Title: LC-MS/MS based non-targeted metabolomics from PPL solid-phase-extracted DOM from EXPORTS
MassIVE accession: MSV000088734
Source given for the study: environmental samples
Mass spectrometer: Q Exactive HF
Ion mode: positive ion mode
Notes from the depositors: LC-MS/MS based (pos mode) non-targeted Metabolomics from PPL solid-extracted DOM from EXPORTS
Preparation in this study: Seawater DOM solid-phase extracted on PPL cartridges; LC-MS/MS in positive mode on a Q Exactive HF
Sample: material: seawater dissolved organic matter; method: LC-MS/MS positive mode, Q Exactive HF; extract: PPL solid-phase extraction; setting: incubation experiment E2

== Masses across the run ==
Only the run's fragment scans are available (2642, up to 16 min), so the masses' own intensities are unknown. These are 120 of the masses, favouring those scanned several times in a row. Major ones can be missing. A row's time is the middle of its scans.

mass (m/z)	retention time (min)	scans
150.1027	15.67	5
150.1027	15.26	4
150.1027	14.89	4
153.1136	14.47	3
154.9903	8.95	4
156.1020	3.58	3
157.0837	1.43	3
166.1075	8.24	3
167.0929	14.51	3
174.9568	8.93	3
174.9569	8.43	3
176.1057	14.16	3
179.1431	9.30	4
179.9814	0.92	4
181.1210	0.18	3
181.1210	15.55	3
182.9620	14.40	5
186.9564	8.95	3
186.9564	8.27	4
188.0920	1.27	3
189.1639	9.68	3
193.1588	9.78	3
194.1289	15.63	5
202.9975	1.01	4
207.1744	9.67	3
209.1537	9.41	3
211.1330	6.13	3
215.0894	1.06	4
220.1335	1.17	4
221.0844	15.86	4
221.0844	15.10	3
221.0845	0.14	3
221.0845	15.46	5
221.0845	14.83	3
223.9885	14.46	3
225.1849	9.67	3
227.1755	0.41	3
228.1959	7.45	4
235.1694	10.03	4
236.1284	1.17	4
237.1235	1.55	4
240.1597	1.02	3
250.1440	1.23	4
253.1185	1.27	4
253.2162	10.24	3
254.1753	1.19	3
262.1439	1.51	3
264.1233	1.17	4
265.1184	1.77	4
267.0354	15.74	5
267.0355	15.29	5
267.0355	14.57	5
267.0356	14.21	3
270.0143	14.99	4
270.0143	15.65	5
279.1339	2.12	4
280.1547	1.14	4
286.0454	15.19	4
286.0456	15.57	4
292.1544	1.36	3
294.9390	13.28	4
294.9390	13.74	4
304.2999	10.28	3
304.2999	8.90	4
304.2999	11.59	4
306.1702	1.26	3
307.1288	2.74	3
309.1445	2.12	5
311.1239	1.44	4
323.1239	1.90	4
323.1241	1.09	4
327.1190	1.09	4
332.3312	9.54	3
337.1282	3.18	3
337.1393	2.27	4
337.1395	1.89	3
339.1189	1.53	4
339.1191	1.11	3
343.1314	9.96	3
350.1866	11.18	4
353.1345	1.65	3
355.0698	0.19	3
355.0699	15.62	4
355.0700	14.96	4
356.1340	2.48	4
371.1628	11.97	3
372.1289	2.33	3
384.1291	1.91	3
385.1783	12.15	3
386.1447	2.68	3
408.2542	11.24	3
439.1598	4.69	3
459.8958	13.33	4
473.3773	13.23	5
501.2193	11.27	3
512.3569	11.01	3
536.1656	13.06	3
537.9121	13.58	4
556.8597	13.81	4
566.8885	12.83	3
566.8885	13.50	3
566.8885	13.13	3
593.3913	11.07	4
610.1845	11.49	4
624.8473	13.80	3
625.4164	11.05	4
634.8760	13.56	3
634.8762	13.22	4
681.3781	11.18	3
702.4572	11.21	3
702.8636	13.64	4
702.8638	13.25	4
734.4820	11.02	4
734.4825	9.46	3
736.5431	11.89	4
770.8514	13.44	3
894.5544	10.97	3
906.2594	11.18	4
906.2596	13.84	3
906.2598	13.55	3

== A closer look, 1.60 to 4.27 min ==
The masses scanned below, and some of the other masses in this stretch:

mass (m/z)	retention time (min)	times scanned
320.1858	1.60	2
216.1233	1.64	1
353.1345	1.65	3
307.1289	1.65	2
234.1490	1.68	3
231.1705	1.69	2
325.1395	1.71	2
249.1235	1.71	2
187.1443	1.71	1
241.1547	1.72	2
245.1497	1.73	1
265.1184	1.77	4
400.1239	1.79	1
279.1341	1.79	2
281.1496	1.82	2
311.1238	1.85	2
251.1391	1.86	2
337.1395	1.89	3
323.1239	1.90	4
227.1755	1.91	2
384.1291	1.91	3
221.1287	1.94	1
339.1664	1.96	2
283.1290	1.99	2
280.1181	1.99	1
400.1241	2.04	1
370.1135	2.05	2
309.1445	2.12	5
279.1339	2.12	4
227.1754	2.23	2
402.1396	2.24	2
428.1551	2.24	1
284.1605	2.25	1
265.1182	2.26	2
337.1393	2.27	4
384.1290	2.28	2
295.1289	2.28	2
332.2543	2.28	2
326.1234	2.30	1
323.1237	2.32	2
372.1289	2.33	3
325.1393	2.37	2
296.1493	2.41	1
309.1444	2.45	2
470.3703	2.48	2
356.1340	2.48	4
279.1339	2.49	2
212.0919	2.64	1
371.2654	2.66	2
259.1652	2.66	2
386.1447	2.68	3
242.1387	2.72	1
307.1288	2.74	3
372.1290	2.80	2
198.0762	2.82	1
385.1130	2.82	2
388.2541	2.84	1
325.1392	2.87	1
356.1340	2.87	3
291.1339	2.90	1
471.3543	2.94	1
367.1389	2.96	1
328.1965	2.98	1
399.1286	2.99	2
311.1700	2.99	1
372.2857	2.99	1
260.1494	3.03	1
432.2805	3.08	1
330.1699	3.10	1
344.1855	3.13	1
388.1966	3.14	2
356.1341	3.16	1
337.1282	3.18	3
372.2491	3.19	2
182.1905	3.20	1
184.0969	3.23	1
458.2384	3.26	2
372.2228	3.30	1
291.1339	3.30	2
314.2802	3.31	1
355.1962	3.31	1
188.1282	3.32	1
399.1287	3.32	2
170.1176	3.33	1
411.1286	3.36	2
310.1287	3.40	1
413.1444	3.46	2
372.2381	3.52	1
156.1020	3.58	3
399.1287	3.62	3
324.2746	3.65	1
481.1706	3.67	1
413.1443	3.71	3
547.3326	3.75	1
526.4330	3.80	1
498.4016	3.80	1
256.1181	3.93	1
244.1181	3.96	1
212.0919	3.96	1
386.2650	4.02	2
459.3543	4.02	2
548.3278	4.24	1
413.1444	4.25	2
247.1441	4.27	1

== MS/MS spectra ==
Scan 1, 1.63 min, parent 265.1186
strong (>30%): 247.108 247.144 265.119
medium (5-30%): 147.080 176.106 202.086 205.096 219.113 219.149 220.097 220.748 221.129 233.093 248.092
Ion formula C13H17N2O4+; adduct and structure open. (p = 0.99).
Fragment ions: m/z 265.119 C13H17N2O4+ (precursor); m/z 248.092 C13H14NO4+ (NH3 lost); m/z 247.108 C13H15N2O3+ (H2O lost); m/z 233.093 C12H13N2O3+ (CH4O lost); m/z 221.129 C12H17N2O2+ (CO2 lost); m/z 220.097 C12H14NO3+ (CH3NO lost); m/z 219.113 C12H15N2O2+ (CH2O2 lost); m/z 202.086 C12H12NO2+ (CH5NO2 lost); m/z 147.080 C10H11O+

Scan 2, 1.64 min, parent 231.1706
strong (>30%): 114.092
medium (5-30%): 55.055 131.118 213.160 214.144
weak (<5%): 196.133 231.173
Ion formula C11H23N2O3+; adduct and structure open. (p = 0.96).
Fragment ions: m/z 231.173 C11H23N2O3+ (precursor); m/z 214.144 C11H20NO3+ (NH3 lost); m/z 213.160 C11H21N2O2+ (H2O lost); m/z 196.133 C11H18NO2+ (H2O + NH3 lost); m/z 131.118 C6H15N2O+; m/z 114.092 C6H12NO+; m/z 55.055 C4H7+

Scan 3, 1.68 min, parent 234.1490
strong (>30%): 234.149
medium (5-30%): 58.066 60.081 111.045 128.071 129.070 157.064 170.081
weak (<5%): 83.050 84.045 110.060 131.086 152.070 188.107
Ion formula C14H20NO2+; adduct and structure open. (p = 0.93).
Fragment ions: m/z 234.149 C14H20NO2+ (precursor); m/z 188.107 C12H14NO+ (C2H6O lost); m/z 157.064 C11H9O+; m/z 152.070 C8H10NO2+ (C6H10 lost); m/z 131.086 C10H11+; m/z 129.070 C10H9+; m/z 128.071 C6H10NO2+; m/z 111.045 C6H7O2+; m/z 110.060 C6H8NO+; m/z 84.045 C4H6NO+; m/z 83.050 C5H7O+; m/z 60.081 C3H10N+; m/z 58.066 C3H8N+

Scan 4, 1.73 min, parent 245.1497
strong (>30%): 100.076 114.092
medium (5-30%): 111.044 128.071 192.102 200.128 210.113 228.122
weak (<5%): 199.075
Likely formula C11H20N2O4 ([M+H]+, ion C11H21N2O4+). (p = 0.75).
Fragment ions: m/z 210.113 C11H16NO3+ (H2O + NH3 lost); m/z 200.128 C10H18NO3+ (CH3NO lost); m/z 192.102 C11H14NO2+ (2 H2O + NH3 lost); m/z 128.071 C6H10NO2+; m/z 114.092 C6H12NO+; m/z 111.044 C6H7O2+; m/z 100.076 C5H10NO+

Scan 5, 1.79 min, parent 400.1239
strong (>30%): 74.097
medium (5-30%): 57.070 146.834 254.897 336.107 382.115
Formula C17H21NO10 ([M+H]+), rings plus double bonds: 8. No structure assigned.
Fragment ions: m/z 382.115 C17H20NO9+ (H2O lost); m/z 74.097 C4H12N+; m/z 57.070 C4H9+

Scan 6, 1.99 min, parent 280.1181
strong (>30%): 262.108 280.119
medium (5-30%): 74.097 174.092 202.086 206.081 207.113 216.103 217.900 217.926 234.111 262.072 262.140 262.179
Ion formula C14H18NO5+; adduct and structure open. (p = 0.92).
Fragment ions: m/z 280.119 C14H18NO5+ (precursor); m/z 262.108 C14H16NO4+ (H2O lost); m/z 216.103 C13H14NO2+ (CH2O2 + H2O lost); m/z 206.081 C11H12NO3+ (C3H6O2 lost); m/z 202.086 C12H12NO2+ (C2H6O3 lost); m/z 174.092 C11H12NO+; m/z 74.097 C4H12N+

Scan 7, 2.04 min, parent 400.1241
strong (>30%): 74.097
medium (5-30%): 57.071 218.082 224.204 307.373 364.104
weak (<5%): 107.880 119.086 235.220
Precursor ion composition C17H22NO10+; no structure assigned.
Fragment ions: m/z 364.104 C17H18NO8+ (2 H2O lost); m/z 218.082 C12H12NO3+; m/z 119.086 C9H11+; m/z 57.071 C4H9+

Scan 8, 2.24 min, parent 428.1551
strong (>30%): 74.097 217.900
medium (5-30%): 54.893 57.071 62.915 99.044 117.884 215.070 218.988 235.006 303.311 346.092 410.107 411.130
Fragments with one fitting formula: 99.044 C5H7O2+, 74.097 C4H12N+.

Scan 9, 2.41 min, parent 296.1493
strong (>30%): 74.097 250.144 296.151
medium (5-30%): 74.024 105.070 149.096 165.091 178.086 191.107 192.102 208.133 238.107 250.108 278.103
Likely formula C15H21NO5 ([M+H]+, ion C15H22NO5+). (p = 0.93).
Fragment ions: m/z 296.151 C15H22NO5+ (precursor); m/z 250.144 C14H20NO3+ (CH2O2 lost); m/z 250.108 C13H16NO4+ (C2H6O lost); m/z 238.107 C12H16NO4+ (C3H6O lost); m/z 208.133 C12H18NO2+ (C3H4O3 lost); m/z 192.102 C11H14NO2+; m/z 191.107 C12H15O2+; m/z 178.086 C10H12NO2+; m/z 165.091 C10H13O2+; m/z 149.096 C10H13O+; m/z 105.070 C8H9+; m/z 74.097 C4H12N+; m/z 74.024 C2H4NO2+

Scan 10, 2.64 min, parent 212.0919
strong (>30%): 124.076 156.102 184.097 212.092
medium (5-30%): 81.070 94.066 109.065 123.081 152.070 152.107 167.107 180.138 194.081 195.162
Ion formula C10H14NO4+; adduct and structure open. (p = 0.99).
Fragment ions: m/z 212.092 C10H14NO4+ (precursor); m/z 194.081 C10H12NO3+ (H2O lost); m/z 184.097 C9H14NO3+ (CO lost); m/z 156.102 C8H14NO2+ (C2O2 lost); m/z 152.070 C8H10NO2+ (C2H4O2 lost); m/z 124.076 C7H10NO+ (C3H4O3 lost); m/z 123.081 C8H11O+ (C2H3NO3 lost); m/z 109.065 C7H9O+; m/z 94.066 C6H8N+; m/z 81.070 C6H9+

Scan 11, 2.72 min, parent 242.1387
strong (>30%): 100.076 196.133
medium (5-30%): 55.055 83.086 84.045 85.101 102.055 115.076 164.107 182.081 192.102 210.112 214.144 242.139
Ion formula C12H20NO4+; adduct and structure open. (p = 1.00).
Fragment ions: m/z 242.139 C12H20NO4+ (precursor); m/z 214.144 C11H20NO3+ (CO lost); m/z 210.112 C11H16NO3+ (CH4O lost); m/z 196.133 C11H18NO2+ (CH2O2 lost); m/z 192.102 C11H14NO2+; m/z 182.081 C9H12NO3+ (C3H8O lost); m/z 164.107 C10H14NO+ (C2H6O3 lost); m/z 115.076 C6H11O2+; m/z 102.055 C4H8NO2+; m/z 100.076 C5H10NO+; m/z 85.101 C6H13+; m/z 84.045 C4H6NO+; m/z 83.086 C6H11+; m/z 55.055 C4H7+

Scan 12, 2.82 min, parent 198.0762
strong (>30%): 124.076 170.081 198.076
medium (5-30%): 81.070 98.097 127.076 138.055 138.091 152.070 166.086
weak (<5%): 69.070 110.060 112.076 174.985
Ion formula C9H12NO4+; adduct and structure open. (p = 1.00).
Fragment ions: m/z 198.076 C9H12NO4+ (precursor); m/z 170.081 C8H12NO3+ (CO lost); m/z 152.070 C8H10NO2+ (CH2O2 lost); m/z 138.055 C7H8NO2+ (C2H4O2 lost); m/z 127.076 C7H11O2+ (C2HNO2 lost); m/z 124.076 C7H10NO+ (C2H2O3 lost); m/z 112.076 C6H10NO+ (C3H2O3 lost); m/z 110.060 C6H8NO+ (C3H4O3 lost); m/z 98.097 C6H12N+ (C3O4 lost); m/z 81.070 C6H9+; m/z 69.070 C5H9+

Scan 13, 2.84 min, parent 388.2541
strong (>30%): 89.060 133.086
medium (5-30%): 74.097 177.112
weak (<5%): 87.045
Best structure, with high confidence: Octaethylene glycol, OCCOCCOCCOCCOCCOCCOCCOCCO (C16H34O9, [M+NH4]+). (p = 0.91). Likely class: Organooxygen compounds.
Fragment ions: m/z 177.112 C8H17O4+; m/z 133.086 C6H13O3+; m/z 89.060 C4H9O2+; m/z 87.045 C4H7O2+
Candidates for C16H34O9 [M+NH4]+, with the chance of each: Octaethylene glycol, OCCOCCOCCOCCOCCOCCOCCOCCO, p=0.91; not listed, p=0.09

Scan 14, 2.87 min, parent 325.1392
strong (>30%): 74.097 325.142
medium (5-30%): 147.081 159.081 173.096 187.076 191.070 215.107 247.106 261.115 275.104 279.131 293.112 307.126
Ion formula probably C15H21N2O6+. Another ion of the same compound would help confirm this. (p = 0.79).
Fragment ions: m/z 325.142 C15H21N2O6+ (precursor); m/z 275.104 C14H15N2O4+; m/z 215.107 C14H15O2+; m/z 191.070 C11H11O3+; m/z 187.076 C12H11O2+; m/z 173.096 C12H13O+; m/z 159.081 C11H11O+; m/z 147.081 C10H11O+; m/z 74.097 C4H12N+

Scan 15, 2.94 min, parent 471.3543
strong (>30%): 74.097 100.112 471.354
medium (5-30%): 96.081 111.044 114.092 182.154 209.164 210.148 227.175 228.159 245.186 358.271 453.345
Likely formula C24H46N4O5 ([M+H]+, ion C24H47N4O5+). (p = 0.91).
Fragment ions: m/z 471.354 C24H47N4O5+ (precursor); m/z 453.345 C24H45N4O4+ (H2O lost); m/z 358.271 C18H36N3O4+; m/z 245.186 C12H25N2O3+; m/z 228.159 C12H22NO3+; m/z 227.175 C12H23N2O2+; m/z 210.148 C10H18N4O+•; m/z 114.092 C6H12NO+; m/z 111.044 C6H7O2+; m/z 100.112 C6H14N+; m/z 96.081 C6H10N+; m/z 74.097 C4H12N+

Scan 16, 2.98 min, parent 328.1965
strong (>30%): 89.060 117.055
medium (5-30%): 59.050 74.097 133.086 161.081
Likely formula C13H26O8 ([M+NH4]+, ion C13H30NO8+). (p = 0.97).
Fragment ions: m/z 161.081 C7H13O4+; m/z 133.086 C6H13O3+; m/z 117.055 C5H9O3+; m/z 89.060 C4H9O2+; m/z 59.050 C3H7O+
Candidates for C13H26O8 [M+NH4]+, with the chance of each: COC(=O)COCCOCCOCCOCCOCCO, p=0.23; not listed, p=0.77

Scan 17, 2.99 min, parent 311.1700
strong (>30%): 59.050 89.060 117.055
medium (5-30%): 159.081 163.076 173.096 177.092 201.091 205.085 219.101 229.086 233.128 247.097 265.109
Elutes with scan 16, and together they fit one molecule, C13H26O8, as [M+NH4]+ there and [M+H]+ here. That would make the ion C13H27O8+.
Fragment ions: m/z 177.092 C11H13O2+; m/z 163.076 C10H11O2+; m/z 159.081 C11H11O+; m/z 117.055 C5H9O3+; m/z 89.060 C4H9O2+; m/z 59.050 C3H7O+
Candidates for C13H26O8 [M+H]+, with the chance of each: COC(=O)COCCOCCOCCOCCOCCO, p=0.15; not listed, p=0.85

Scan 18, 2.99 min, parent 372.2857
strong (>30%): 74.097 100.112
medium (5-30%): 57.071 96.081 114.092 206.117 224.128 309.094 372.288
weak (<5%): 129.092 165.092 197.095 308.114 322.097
Likely formula C19H37N3O4 ([M+H]+, ion C19H38N3O4+). (p = 0.91).
Fragment ions: m/z 372.288 C19H38N3O4+ (precursor); m/z 165.092 C10H13O2+; m/z 129.092 C7H13O2+; m/z 114.092 C6H12NO+; m/z 100.112 C6H14N+; m/z 96.081 C6H10N+; m/z 74.097 C4H12N+; m/z 57.071 C4H9+

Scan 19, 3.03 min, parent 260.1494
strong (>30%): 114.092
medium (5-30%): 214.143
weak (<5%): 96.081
Likely formula C12H21NO5 ([M+H]+, ion C12H22NO5+). (p = 0.98).
Fragment ions: m/z 114.092 C6H12NO+; m/z 96.081 C6H10N+
Candidates for C12H21NO5 [M+H]+, with the chance of each: 6-(5-carboxypentylamino)-6-oxohexanoic acid, O=C(O)CCCCCNC(=O)CCCCC(=O)O, p=0.46; 6-(6-aminohexanoyloxy)-6-oxohexanoic acid, NCCCCCC(=O)OC(=O)CCCCC(=O)O, p=0.07; not listed, p=0.47

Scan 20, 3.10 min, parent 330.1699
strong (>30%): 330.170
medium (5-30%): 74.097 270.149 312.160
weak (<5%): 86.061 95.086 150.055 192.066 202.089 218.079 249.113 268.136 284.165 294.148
Ion formula C19H24NO4+; adduct and structure open. (p = 1.00).
Fragment ions: m/z 330.170 C19H24NO4+ (precursor); m/z 312.160 C19H22NO3+ (H2O lost); m/z 284.165 C18H22NO2+ (CH2O2 lost); m/z 249.113 C14H17O4+ (C5H7N lost); m/z 192.066 C10H10NO3+; m/z 150.055 C8H8NO2+; m/z 95.086 C7H11+; m/z 86.061 C4H8NO+; m/z 74.097 C4H12N+

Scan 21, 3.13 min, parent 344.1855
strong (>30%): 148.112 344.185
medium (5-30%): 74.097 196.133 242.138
Ion formula C20H26NO4+; adduct and structure open. (p = 1.00).
Fragment ions: m/z 344.185 C20H26NO4+ (precursor); m/z 196.133 C11H18NO2+; m/z 148.112 C10H14N+; m/z 74.097 C4H12N+

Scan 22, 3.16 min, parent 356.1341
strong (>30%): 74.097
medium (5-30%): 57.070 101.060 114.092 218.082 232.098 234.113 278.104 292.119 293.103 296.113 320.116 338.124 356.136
Likely formula C16H21NO8 ([M+H]+, ion C16H22NO8+). (p = 0.84).
Fragment ions: m/z 356.136 C16H22NO8+ (precursor); m/z 338.124 C16H20NO7+ (H2O lost); m/z 296.113 C14H18NO6+ (C2H4O2 lost); m/z 293.103 C15H17O6+ (CH5NO2 lost); m/z 292.119 C15H18NO5+ (CH2O2 + H2O lost); m/z 234.113 C13H16NO3+; m/z 232.098 C13H14NO3+; m/z 218.082 C12H12NO3+; m/z 114.092 C6H12NO+; m/z 101.060 C5H9O2+; m/z 74.097 C4H12N+; m/z 57.070 C4H9+

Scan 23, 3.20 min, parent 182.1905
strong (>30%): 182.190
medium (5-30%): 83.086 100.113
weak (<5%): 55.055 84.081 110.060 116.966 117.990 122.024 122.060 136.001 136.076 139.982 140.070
Ion formula C12H24N+; adduct and structure open. (p = 1.00).
Fragment ions: m/z 182.190 C12H24N+ (precursor); m/z 100.113 C6H14N+ (C6H10 lost); m/z 84.081 C5H10N+ (C7H14 lost); m/z 83.086 C6H11+ (C6H13N lost); m/z 55.055 C4H7+

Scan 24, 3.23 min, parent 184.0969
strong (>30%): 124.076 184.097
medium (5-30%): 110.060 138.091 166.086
Likely formula C9H13NO3 ([M+H]+, ion C9H14NO3+). (p = 0.91).
Fragment ions: m/z 184.097 C9H14NO3+ (precursor); m/z 166.086 C9H12NO2+ (H2O lost); m/z 138.091 C8H12NO+ (CH2O2 lost); m/z 124.076 C7H10NO+ (C2H4O2 lost); m/z 110.060 C6H8NO+ (C3H6O2 lost)
Candidates for C9H13NO3 [M+H]+, with the chance of each: CC1(C)OC(=O)C2C(=O)NCCC21, p=0.07; O=C(O)CC12CCCN1C(=O)CC2 (in silico), p=0.04; not listed, p=0.89

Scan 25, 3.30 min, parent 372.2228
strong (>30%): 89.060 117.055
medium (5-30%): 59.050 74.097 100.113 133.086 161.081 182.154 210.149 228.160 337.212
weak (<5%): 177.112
Ion formula C15H34NO9+; adduct and structure open. (p = 0.99). Likely class: Carboxylic acids and derivatives.
Fragment ions: m/z 228.160 C12H22NO3+; m/z 210.149 C12H20NO2+; m/z 182.154 C11H20NO+; m/z 177.112 C8H17O4+; m/z 161.081 C7H13O4+; m/z 133.086 C6H13O3+; m/z 117.055 C5H9O3+; m/z 89.060 C4H9O2+; m/z 59.050 C3H7O+

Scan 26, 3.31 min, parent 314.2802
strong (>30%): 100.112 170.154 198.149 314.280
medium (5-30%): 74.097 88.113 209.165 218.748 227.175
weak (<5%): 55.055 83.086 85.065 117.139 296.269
Likely formula C17H35N3O2 ([M+H]+, ion C17H36N3O2+). (p = 0.96).
Fragment ions: m/z 314.280 C17H36N3O2+ (precursor); m/z 227.175 C12H23N2O2+ (C5H13N lost); m/z 198.149 C11H20NO2+; m/z 170.154 C10H20NO+; m/z 117.139 C6H17N2+; m/z 100.112 C6H14N+; m/z 88.113 C5H14N+; m/z 85.065 C5H9O+; m/z 83.086 C6H11+; m/z 74.097 C4H12N+; m/z 55.055 C4H7+
Candidates for C17H35N3O2 [M+H]+, with the chance of each: CCCCCNC(=O)CCCCC(=O)NCCCCCCN (in silico), p=0.20; not listed, p=0.80

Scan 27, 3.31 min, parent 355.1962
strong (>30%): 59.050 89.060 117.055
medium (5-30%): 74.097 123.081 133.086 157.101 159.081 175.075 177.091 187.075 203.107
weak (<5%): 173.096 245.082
Tentatively COC(=O)COCCOCCOCCOCCOCCOCCO or a related isomer (C15H30O9, [M+H]+). (p = 0.51).
Fragment ions: m/z 187.075 C12H11O2+; m/z 177.091 C11H13O2+; m/z 175.075 C11H11O2+; m/z 173.096 C12H13O+; m/z 159.081 C11H11O+; m/z 157.101 C12H13+; m/z 133.086 C6H13O3+; m/z 123.081 C8H11O+; m/z 117.055 C5H9O3+; m/z 89.060 C4H9O2+; m/z 59.050 C3H7O+
Candidates for C15H30O9 [M+H]+, with the chance of each: COC(=O)COCCOCCOCCOCCOCCOCCO, p=0.41; O=C(O)CCOCCOCCOCCOCCOCCOCCO, p=0.06; not listed, p=0.53

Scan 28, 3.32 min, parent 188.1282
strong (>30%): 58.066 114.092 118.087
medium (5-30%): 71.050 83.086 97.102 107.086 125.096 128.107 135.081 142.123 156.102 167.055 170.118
Ion formula C9H18NO3+; adduct and structure open. (p = 1.00).
Fragment ions: m/z 170.118 C9H16NO2+ (H2O lost); m/z 156.102 C8H14NO2+ (CH4O lost); m/z 142.123 C8H16NO+ (CH2O2 lost); m/z 135.081 C9H11O+ (2 H2O + NH3 lost); m/z 128.107 C7H14NO+ (C2H4O2 lost); m/z 125.096 C8H13O+ (CH5NO2 lost); m/z 118.087 C5H12NO2+ (C4H6O lost); m/z 114.092 C6H12NO+ (C3H6O2 lost); m/z 107.086 C8H11+; m/z 97.102 C7H13+ (C2H5NO3 lost); m/z 83.086 C6H11+; m/z 71.050 C4H7O+; m/z 58.066 C3H8N+

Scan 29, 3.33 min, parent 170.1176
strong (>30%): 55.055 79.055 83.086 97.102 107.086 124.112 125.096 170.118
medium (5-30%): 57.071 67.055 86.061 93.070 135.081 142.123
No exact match. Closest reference: Azelaic acid, O=C(O)CCCCCCCC(=O)O ([M+H-H2O]+ 171.1016), shifted by -0.9840 (+HN -O). That gives C9H16NO2+. Treat the relationship as a lead only.
Fragment ions: m/z 170.118 C9H16NO2+ (precursor); m/z 135.081 C9H11O+ (H2O + NH3 lost); m/z 125.096 C8H13O+ (CH3NO lost); m/z 124.112 C8H14N+ (CH2O2 lost); m/z 107.086 C8H11+ (CH5NO2 lost); m/z 97.102 C7H13+ (C2H3NO2 lost); m/z 93.070 C7H9+ (C2H7NO2 lost); m/z 86.061 C4H8NO+ (C5H8O lost); m/z 83.086 C6H11+ (C3H5NO2 lost); m/z 79.055 C6H7+ (C3H9NO2 lost); m/z 67.055 C5H7+; m/z 55.055 C4H7+

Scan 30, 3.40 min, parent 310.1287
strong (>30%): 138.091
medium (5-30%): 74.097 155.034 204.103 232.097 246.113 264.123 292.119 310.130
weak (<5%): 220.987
Ion formula C15H20NO6+; adduct and structure open. (p = 0.99).
Fragment ions: m/z 310.130 C15H20NO6+ (precursor); m/z 292.119 C15H18NO5+ (H2O lost); m/z 264.123 C14H18NO4+ (CH2O2 lost); m/z 246.113 C14H16NO3+ (CH2O2 + H2O lost); m/z 232.097 C13H14NO3+ (C2H6O3 lost); m/z 204.103 C12H14NO2+; m/z 155.034 C7H7O4+; m/z 138.091 C8H12NO+; m/z 74.097 C4H12N+

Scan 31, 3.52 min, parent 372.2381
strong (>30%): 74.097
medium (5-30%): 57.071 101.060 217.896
Ion formula C19H34NO6+; adduct and structure open. (p = 0.97).
Fragment ions: m/z 101.060 C5H9O2+; m/z 57.071 C4H9+

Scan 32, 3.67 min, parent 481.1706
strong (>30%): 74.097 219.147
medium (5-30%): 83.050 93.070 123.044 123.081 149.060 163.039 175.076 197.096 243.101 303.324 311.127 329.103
Fragments with one fitting formula: 123.081 C8H11O+, 93.070 C7H9+, 74.097 C4H12N+.

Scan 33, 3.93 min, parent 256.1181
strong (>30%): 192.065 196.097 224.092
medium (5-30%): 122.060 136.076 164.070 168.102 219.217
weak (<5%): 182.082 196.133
Likely formula C12H17NO5 ([M+H]+, ion C12H18NO5+). (p = 0.94).
Fragment ions: m/z 224.092 C11H14NO4+ (CH4O lost); m/z 196.097 C10H14NO3+ (C2H4O2 lost); m/z 192.065 C10H10NO3+; m/z 182.082 C9H12NO3+ (C3H6O2 lost); m/z 168.102 C9H14NO2+ (C3H4O3 lost); m/z 136.076 C8H10NO+; m/z 122.060 C7H8NO+
Candidates for C12H17NO5 [M+H]+, with the chance of each: COC(=O)CCC1(C)C=C(CC(=O)OC)NC1=O, p=0.08; COC(=O)C=C1CNC(=O)C1(C)CCC(=O)OC, p=0.06; COC(=O)CCC1C(=O)NC2(C)OC(=O)CC12C, p=0.04; not listed, p=0.82

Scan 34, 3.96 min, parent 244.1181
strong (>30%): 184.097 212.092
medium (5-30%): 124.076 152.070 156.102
Likely formula C11H17NO5 ([M+H]+, ion C11H18NO5+). (p = 0.97). Likely class: Carboxylic acids and derivatives.
Fragment ions: m/z 212.092 C10H14NO4+ (CH4O lost); m/z 184.097 C9H14NO3+ (C2H4O2 lost); m/z 156.102 C8H14NO2+ (C3H4O3 lost); m/z 152.070 C8H10NO2+ (C3H8O3 lost); m/z 124.076 C7H10NO+

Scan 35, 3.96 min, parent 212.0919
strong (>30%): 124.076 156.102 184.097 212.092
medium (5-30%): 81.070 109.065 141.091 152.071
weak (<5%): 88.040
Ion formula C10H14NO4+; adduct and structure open. (p = 0.99).
Fragment ions: m/z 212.092 C10H14NO4+ (precursor); m/z 184.097 C9H14NO3+ (CO lost); m/z 156.102 C8H14NO2+ (C2O2 lost); m/z 152.071 C8H10NO2+ (C2H4O2 lost); m/z 141.091 C8H13O2+ (C2HNO2 lost); m/z 124.076 C7H10NO+ (C3H4O3 lost); m/z 109.065 C7H9O+; m/z 88.040 C3H6NO2+; m/z 81.070 C6H9+

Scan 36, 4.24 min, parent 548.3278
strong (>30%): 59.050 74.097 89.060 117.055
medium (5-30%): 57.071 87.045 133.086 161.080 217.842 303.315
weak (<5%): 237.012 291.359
Ion formula C23H50NO13+; adduct and structure open. (p = 0.98).
Fragment ions: m/z 161.080 C7H13O4+; m/z 133.086 C6H13O3+; m/z 117.055 C5H9O3+; m/z 89.060 C4H9O2+; m/z 87.045 C4H7O2+; m/z 59.050 C3H7O+; m/z 57.071 C4H9+

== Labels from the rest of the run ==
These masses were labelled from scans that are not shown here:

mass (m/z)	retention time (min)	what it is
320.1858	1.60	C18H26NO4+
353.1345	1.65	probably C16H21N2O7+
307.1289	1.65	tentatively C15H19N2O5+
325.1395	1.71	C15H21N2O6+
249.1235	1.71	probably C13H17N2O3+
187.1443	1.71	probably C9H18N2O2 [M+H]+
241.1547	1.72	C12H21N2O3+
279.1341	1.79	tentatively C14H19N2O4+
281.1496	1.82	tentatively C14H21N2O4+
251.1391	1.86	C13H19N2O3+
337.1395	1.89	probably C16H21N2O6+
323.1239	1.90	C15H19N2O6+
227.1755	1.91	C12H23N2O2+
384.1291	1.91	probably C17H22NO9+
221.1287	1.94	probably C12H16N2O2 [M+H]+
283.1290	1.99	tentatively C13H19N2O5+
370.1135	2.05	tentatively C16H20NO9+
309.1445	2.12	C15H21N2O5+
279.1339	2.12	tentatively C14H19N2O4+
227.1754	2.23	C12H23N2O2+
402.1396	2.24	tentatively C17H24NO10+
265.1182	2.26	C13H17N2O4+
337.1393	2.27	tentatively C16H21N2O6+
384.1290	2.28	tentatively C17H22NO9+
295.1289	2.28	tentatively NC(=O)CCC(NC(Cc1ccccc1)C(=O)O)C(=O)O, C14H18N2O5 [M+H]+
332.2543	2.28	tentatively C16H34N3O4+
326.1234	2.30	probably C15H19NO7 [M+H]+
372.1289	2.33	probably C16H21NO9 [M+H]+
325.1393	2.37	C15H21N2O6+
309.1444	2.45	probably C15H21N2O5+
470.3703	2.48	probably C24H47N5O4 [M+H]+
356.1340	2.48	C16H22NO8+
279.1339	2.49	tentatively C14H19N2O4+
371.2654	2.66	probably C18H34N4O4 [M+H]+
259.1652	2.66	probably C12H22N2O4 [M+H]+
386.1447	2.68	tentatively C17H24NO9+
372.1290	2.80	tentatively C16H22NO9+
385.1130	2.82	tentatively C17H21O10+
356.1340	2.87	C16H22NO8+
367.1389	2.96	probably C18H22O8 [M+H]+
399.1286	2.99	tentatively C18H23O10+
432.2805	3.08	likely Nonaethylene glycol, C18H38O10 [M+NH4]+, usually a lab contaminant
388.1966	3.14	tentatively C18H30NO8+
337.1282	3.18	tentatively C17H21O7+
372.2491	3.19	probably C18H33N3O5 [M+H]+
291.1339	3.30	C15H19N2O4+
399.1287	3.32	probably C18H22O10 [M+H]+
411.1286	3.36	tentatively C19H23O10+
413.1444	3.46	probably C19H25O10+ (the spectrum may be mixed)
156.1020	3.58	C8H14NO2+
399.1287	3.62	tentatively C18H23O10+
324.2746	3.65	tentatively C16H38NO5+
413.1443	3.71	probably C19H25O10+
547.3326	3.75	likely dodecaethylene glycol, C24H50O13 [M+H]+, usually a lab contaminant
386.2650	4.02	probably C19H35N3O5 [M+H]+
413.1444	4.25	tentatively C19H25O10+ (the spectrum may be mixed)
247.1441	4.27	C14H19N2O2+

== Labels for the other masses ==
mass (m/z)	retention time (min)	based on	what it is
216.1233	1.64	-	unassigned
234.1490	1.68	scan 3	C14H20NO2+
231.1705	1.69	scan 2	C11H23N2O3+
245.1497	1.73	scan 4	probably C11H20N2O4 [M+H]+
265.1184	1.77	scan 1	C13H17N2O4+
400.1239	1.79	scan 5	probably C17H21NO10 [M+H]+
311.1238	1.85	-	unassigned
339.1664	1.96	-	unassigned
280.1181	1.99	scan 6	C14H18NO5+
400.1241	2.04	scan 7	C17H22NO10+
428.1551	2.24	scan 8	unassigned
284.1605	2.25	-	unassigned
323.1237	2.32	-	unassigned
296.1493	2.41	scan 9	probably C15H21NO5 [M+H]+
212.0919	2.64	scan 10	C10H14NO4+
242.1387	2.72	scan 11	C12H20NO4+
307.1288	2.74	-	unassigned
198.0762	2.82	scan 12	C9H12NO4+
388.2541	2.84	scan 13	Octaethylene glycol, C16H34O9 [M+NH4]+, usually a lab contaminant
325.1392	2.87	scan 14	tentatively C15H21N2O6+
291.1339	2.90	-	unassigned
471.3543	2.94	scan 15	probably C24H46N4O5 [M+H]+
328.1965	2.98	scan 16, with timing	probably [M+NH4]+ of the molecule that gives 311.1700 (C13H26O8), in a PEG-type series, so probably a contaminant
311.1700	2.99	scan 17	probably C13H26O8 [M+H]+, in a PEG-type series, so probably a contaminant
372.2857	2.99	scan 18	probably C19H37N3O4 [M+H]+
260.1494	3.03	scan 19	probably C12H21NO5 [M+H]+
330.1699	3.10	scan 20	C19H24NO4+
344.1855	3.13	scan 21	C20H26NO4+
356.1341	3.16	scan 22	probably C16H21NO8 [M+H]+
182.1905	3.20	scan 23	C12H24N+
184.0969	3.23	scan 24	probably C9H13NO3 [M+H]+
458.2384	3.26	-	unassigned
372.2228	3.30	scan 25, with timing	probably [M+NH4]+ of the molecule that gives 355.1962 (tentatively COC(=O)COCCOCCOCCOCCOCCOCCO or an isomer), usually a lab contaminant
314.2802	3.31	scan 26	probably C17H35N3O2 [M+H]+
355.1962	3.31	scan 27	tentatively COC(=O)COCCOCCOCCOCCOCCOCCO or an isomer, C15H30O9 [M+H]+, usually a lab contaminant
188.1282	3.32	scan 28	C9H18NO3+
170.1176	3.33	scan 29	C9H16NO2+
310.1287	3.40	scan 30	C15H20NO6+
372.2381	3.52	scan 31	C19H34NO6+
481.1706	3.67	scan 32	unassigned
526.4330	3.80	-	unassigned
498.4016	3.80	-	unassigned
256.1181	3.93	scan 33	probably C12H17NO5 [M+H]+
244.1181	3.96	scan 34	probably C11H17NO5 [M+H]+
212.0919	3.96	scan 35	C10H14NO4+
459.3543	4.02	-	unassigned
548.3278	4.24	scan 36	C23H50NO13+

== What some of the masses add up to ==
- At 2.99 min, 2 masses probably come from one molecule, C13H26O8, in a PEG-type series, so probably a contaminant: 311.1700 [M+H]+ and 328.1965 [M+NH4]+.
- At 3.31 min, 2 masses probably come from one molecule, tentatively COC(=O)COCCOCCOCCOCCOCCOCCO or an isomer (C15H30O9), usually a lab contaminant: 355.1962 [M+H]+ and 372.2228 [M+NH4]+.